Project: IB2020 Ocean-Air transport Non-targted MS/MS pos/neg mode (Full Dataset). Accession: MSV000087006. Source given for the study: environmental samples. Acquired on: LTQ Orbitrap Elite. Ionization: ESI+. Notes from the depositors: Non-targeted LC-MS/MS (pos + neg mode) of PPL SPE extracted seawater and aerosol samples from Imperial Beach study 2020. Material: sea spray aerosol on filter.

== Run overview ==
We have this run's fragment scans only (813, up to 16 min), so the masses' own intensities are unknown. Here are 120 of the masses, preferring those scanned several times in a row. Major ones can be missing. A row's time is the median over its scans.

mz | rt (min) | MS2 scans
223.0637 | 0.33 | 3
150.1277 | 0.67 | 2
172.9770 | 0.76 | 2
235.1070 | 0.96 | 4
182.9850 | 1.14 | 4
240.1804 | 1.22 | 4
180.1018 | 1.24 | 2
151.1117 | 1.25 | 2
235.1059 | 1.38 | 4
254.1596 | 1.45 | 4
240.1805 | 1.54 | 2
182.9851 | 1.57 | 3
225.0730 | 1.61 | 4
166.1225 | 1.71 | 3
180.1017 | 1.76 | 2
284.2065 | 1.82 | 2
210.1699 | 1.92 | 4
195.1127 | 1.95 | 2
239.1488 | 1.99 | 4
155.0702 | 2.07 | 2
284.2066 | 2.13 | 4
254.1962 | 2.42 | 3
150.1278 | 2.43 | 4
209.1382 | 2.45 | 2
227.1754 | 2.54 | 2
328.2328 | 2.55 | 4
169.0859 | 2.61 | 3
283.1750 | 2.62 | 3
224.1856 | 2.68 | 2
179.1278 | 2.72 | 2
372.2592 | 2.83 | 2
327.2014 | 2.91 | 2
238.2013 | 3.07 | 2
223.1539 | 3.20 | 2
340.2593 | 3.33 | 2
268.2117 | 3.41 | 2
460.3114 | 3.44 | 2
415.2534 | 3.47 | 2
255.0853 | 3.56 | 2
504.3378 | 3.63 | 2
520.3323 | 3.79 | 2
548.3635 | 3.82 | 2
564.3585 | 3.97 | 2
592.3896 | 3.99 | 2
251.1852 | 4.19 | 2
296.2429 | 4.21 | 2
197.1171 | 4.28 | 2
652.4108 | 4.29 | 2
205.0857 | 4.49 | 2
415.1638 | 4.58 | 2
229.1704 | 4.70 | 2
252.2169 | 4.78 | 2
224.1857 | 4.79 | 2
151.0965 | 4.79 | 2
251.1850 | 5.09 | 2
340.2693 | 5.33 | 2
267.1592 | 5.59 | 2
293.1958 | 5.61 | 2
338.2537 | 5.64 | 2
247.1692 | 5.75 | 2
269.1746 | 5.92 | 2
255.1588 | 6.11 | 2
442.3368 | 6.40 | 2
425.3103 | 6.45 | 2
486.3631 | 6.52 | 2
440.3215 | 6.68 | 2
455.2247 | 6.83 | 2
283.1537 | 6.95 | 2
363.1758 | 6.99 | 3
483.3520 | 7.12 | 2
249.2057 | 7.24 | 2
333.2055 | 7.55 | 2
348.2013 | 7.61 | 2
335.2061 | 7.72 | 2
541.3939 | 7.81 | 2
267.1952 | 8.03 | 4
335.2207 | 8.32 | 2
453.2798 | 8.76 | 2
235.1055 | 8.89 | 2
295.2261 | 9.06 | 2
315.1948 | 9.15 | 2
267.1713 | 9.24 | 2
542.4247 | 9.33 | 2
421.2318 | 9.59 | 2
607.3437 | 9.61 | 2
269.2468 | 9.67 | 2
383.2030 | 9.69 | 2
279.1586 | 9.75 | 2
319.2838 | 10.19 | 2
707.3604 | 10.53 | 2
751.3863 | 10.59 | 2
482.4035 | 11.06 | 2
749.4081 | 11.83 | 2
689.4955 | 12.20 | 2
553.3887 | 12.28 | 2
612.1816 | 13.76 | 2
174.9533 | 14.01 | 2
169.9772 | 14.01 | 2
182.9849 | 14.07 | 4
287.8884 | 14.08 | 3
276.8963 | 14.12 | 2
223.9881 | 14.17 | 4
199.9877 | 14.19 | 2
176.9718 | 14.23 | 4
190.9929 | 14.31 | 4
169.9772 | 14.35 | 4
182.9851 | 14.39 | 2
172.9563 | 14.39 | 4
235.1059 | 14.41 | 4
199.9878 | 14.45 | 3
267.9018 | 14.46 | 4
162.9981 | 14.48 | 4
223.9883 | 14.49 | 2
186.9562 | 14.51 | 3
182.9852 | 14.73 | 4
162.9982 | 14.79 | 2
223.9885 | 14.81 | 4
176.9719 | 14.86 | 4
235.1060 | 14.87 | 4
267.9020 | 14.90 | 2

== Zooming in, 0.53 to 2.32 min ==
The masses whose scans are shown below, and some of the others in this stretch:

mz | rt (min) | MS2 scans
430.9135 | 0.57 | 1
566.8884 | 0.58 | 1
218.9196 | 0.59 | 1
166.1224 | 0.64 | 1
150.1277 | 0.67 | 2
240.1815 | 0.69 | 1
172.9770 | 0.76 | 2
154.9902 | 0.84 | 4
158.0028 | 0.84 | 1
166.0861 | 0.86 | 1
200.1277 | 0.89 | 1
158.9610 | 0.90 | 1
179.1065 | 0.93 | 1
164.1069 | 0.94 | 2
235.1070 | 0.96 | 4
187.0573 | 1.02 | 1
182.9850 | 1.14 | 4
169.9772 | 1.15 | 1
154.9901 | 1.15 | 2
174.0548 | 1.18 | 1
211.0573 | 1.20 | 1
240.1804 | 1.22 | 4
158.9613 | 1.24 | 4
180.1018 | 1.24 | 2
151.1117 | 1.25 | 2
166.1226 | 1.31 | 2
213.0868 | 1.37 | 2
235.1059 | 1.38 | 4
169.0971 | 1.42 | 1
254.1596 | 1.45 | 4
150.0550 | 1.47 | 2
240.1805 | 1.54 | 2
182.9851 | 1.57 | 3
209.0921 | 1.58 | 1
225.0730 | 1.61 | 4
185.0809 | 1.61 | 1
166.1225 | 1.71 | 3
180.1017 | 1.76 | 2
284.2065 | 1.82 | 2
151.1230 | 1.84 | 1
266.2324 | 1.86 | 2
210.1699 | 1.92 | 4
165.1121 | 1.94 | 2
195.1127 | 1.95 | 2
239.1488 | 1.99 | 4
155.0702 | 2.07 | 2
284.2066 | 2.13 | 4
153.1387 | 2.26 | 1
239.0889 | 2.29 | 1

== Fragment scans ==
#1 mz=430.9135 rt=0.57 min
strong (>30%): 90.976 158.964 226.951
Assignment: Likely salt cluster ion. (p = 0.84)

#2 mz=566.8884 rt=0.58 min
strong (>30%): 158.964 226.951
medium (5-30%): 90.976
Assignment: Likely salt cluster ion. (p = 0.80)

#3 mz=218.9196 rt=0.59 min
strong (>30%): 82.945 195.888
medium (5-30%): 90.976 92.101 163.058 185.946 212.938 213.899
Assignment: Likely inorganic or metal-containing ion. (p = 0.65)

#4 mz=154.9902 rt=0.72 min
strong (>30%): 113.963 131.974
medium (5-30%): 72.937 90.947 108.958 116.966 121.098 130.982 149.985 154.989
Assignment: Likely inorganic or metal-containing ion. (p = 0.80)

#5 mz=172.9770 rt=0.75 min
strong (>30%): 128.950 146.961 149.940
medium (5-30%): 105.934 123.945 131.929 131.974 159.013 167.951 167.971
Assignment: Likely inorganic or metal-containing ion. (p = 0.80)

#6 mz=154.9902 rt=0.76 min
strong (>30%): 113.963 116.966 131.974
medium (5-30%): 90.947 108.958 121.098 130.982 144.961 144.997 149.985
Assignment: Likely inorganic or metal-containing ion. (p = 0.80)

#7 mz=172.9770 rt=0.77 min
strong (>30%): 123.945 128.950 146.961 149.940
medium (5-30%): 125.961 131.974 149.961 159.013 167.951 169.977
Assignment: Likely inorganic or metal-containing ion. (p = 0.80)

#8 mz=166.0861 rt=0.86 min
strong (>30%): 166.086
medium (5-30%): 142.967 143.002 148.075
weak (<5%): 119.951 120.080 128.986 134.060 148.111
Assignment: Ion C9H12NO2+, likely [M+H]+ of C9H11NO2; structure open. (p = 0.87).
Peaks:
166.086 precursor
148.075 C9H10NO+
134.060 C8H8NO+
120.080 C8H10N+

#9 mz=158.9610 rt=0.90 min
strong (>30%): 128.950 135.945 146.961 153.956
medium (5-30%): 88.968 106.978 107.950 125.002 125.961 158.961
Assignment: Likely inorganic or metal-containing ion. (p = 0.80)

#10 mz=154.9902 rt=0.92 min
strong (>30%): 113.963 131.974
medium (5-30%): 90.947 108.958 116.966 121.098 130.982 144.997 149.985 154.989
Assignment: Likely inorganic or metal-containing ion. (p = 0.80)

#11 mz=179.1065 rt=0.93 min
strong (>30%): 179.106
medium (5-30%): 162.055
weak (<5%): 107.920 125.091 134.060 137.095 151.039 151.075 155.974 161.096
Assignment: The ion is C11H15O2+. A better scan would help confirm this.

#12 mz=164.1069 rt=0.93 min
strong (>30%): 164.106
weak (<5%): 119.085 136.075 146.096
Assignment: Ion C10H14NO+, likely [M+H]+ of C10H13NO; structure open. (p = 0.89).
Peaks:
164.106 precursor
146.096 C10H12N+
136.075 C8H10NO+
119.085 C9H11+

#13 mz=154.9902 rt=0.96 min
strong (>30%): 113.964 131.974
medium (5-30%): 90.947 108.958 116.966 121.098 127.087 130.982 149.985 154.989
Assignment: Likely inorganic or metal-containing ion. (p = 0.80)

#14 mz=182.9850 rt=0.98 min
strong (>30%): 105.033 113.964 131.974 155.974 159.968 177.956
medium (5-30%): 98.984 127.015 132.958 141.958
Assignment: Likely inorganic or metal-containing ion. (p = 0.80)

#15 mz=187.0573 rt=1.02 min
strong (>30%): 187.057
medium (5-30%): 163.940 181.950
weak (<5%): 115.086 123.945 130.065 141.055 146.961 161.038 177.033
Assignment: Likely inorganic or metal-containing ion. A better scan would help confirm this. (p = 0.78)

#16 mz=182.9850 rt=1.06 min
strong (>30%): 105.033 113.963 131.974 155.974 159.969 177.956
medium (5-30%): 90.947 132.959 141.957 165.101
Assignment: Likely inorganic or metal-containing ion. (p = 0.80)

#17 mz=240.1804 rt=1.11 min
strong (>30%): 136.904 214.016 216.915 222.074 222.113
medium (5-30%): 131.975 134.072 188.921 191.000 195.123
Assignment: Best ion formula, uncertain: C10H26NO5+. A better scan would help confirm this.

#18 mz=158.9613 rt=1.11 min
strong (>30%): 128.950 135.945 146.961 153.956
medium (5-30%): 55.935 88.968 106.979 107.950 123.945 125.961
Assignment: Likely salt cluster ion. (p = 0.80)

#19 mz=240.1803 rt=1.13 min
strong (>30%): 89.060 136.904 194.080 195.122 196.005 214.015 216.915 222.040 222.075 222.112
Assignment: The ion is C10H26NO5+. A better scan would help confirm this.

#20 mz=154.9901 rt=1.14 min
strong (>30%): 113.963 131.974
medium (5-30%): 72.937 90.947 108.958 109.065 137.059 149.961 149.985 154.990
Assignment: Likely inorganic or metal-containing ion. (p = 0.80)

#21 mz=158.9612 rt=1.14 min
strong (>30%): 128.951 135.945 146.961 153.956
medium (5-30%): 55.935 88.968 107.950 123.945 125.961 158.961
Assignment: Likely inorganic or metal-containing ion. (p = 0.80)

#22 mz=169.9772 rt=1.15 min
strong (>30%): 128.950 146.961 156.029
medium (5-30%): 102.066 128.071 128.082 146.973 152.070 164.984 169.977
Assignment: Likely inorganic or metal-containing ion. A better scan would help confirm this. (p = 0.78)

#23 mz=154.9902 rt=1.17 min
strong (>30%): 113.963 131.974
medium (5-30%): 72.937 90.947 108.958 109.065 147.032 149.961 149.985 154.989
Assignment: Likely inorganic or metal-containing ion. (p = 0.80)

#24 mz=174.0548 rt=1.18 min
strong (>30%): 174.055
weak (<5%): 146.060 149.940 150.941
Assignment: The ion is C10H8NO2+. A better scan would help confirm this.

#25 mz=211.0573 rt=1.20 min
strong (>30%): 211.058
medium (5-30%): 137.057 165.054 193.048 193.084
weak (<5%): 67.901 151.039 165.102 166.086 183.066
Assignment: Losses from the precursor: H2O to 193.048, C2H2O3 to 137.057. No confident formula. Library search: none.

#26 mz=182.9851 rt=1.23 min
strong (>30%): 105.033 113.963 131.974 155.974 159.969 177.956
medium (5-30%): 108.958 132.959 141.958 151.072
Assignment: Likely inorganic or metal-containing ion. (p = 0.80)

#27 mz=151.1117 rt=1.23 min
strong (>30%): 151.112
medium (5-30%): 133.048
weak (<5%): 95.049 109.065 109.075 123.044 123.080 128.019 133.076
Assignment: The ion is C10H15O+.

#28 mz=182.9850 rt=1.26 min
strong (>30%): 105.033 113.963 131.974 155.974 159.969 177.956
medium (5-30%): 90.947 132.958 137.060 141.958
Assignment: Likely inorganic or metal-containing ion. (p = 0.80)

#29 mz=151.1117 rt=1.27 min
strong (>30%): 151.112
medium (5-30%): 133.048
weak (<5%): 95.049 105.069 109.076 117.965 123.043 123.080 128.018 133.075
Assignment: The ion is C10H15O+.

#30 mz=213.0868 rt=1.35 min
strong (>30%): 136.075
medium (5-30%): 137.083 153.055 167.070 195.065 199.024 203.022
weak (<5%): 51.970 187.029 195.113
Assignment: Low-mass fragments fit 167.070 C9H11O3+, 153.055 C8H9O3+, 136.075 C8H10NO+. Candidate ion formulas, none certain: C9H13N2O4+ 0.31. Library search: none.

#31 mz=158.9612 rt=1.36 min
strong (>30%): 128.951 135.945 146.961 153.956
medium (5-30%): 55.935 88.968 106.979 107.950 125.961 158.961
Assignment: Likely inorganic or metal-containing ion. (p = 0.80)

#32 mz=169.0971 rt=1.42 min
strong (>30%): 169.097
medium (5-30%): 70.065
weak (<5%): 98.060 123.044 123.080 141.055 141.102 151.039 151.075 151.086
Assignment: Ion C8H13N2O2+, likely [M+H]+ of C8H12N2O2; structure open. (p = 0.91).
Candidates, with the chance of each:
Cyclo(-Ala-Pro), CC1N=C(O)C2CCCN2C1=O as [M+H]+, p=0.43
Alanyl-proline, CC(N)C(=O)N1CCCC1C(=O)O as [M+H-H2O]+, p=0.04
3-cyclopropyl-6-methylpiperazine-2,5-dione, CC1NC(=O)C(C2CC2)NC1=O as [M+H]+, p=0.03
something else, p=0.50
Peaks:
169.097 precursor
151.086 C8H11N2O+
141.102 C7H13N2O+
123.044 C7H7O2+
98.060 C5H8NO+
70.065 C4H8N+

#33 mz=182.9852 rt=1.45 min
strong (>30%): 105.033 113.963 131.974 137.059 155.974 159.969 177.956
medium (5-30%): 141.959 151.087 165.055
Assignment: Likely inorganic or metal-containing ion. (p = 0.80)

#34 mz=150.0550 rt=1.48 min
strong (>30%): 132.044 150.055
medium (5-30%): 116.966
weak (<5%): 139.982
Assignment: The ion is C8H8NO2+. (p = 0.99).
Peaks:
150.055 precursor
132.044 C8H6NO+

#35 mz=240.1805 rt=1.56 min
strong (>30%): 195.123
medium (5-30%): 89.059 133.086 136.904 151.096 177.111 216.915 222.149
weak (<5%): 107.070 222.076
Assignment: Ion C10H26NO5+, likely [M+NH4]+ of C10H22O5; structure open. (p = 0.78). Likely class: Organooxygen compounds. A better scan would help confirm this.
Candidates for C10H22O5 [M+NH4]+, with the chance of each:
3,6,9,12-Tetraoxatetradecan-1-ol, CCOCCOCCOCCOCCO, p=0.35
something else, p=0.65
Peaks:
195.123 C8H19O5+
177.111 C8H17O4+
151.096 C6H15O4+
107.070 C4H11O3+
89.059 C4H9O2+

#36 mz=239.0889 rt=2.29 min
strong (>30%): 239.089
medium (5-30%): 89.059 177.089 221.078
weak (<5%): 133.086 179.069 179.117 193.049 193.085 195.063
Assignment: Ion C10H16NaO5+, likely [M+Na]+ of C10H16O5; structure open. (p = 0.98).
Peaks:
239.089 precursor
221.078 C10H14NaO4+
195.063 C8H12NaO4+
179.069 C10H11O3+
177.089 C9H14NaO2+
133.086 C6H13O3+
89.059 C4H9O2+

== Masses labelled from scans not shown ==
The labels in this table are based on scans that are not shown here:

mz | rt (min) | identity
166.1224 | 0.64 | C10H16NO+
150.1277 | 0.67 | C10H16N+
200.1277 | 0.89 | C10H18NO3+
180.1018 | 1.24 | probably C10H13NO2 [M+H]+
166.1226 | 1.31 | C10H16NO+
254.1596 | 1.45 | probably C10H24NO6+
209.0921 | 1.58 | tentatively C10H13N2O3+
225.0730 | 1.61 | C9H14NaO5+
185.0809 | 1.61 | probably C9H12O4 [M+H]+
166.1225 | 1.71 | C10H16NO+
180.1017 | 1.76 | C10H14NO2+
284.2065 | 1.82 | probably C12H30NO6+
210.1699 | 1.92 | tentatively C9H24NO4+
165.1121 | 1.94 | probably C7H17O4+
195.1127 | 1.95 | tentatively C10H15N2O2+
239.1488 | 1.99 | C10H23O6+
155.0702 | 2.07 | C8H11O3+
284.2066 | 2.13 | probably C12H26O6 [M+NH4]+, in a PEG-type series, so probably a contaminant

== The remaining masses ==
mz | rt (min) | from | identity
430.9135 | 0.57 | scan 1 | probably a salt cluster ion
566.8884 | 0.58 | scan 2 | probably a salt cluster ion
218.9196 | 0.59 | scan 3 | probably an inorganic or metal-containing ion
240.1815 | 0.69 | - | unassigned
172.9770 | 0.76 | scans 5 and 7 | probably an inorganic or metal-containing ion
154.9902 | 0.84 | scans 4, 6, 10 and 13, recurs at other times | probably an inorganic or metal-containing ion (perhaps background, or a peak's tail)
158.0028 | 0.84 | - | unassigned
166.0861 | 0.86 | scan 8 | probably C9H11NO2 [M+H]+
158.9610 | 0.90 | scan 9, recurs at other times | probably an inorganic or metal-containing ion (perhaps background, or a peak's tail)
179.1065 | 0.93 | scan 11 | probably C11H15O2+
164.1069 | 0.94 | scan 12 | probably C10H13NO [M+H]+
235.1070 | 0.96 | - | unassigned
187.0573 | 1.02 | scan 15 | probably an inorganic or metal-containing ion
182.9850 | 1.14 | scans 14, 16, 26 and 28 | probably an inorganic or metal-containing ion
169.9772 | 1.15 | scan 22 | probably an inorganic or metal-containing ion
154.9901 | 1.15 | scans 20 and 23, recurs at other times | probably an inorganic or metal-containing ion (perhaps background, or a peak's tail)
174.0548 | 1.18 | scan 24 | probably C10H8NO2+
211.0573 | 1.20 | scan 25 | unassigned
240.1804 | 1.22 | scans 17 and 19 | tentatively C10H26NO5+
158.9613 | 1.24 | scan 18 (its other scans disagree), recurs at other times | probably a salt cluster ion (perhaps background, or a peak's tail)
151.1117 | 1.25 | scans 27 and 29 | probably C10H15O+
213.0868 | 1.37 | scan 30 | unassigned
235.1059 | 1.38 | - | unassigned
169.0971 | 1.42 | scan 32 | probably C8H12N2O2 [M+H]+
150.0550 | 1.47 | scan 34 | C8H8NO2+
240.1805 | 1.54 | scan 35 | probably C10H22O5 [M+NH4]+
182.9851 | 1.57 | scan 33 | probably an inorganic or metal-containing ion
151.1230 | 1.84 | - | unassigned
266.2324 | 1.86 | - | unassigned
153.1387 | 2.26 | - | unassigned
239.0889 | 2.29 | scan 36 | probably C10H16O5 [M+Na]+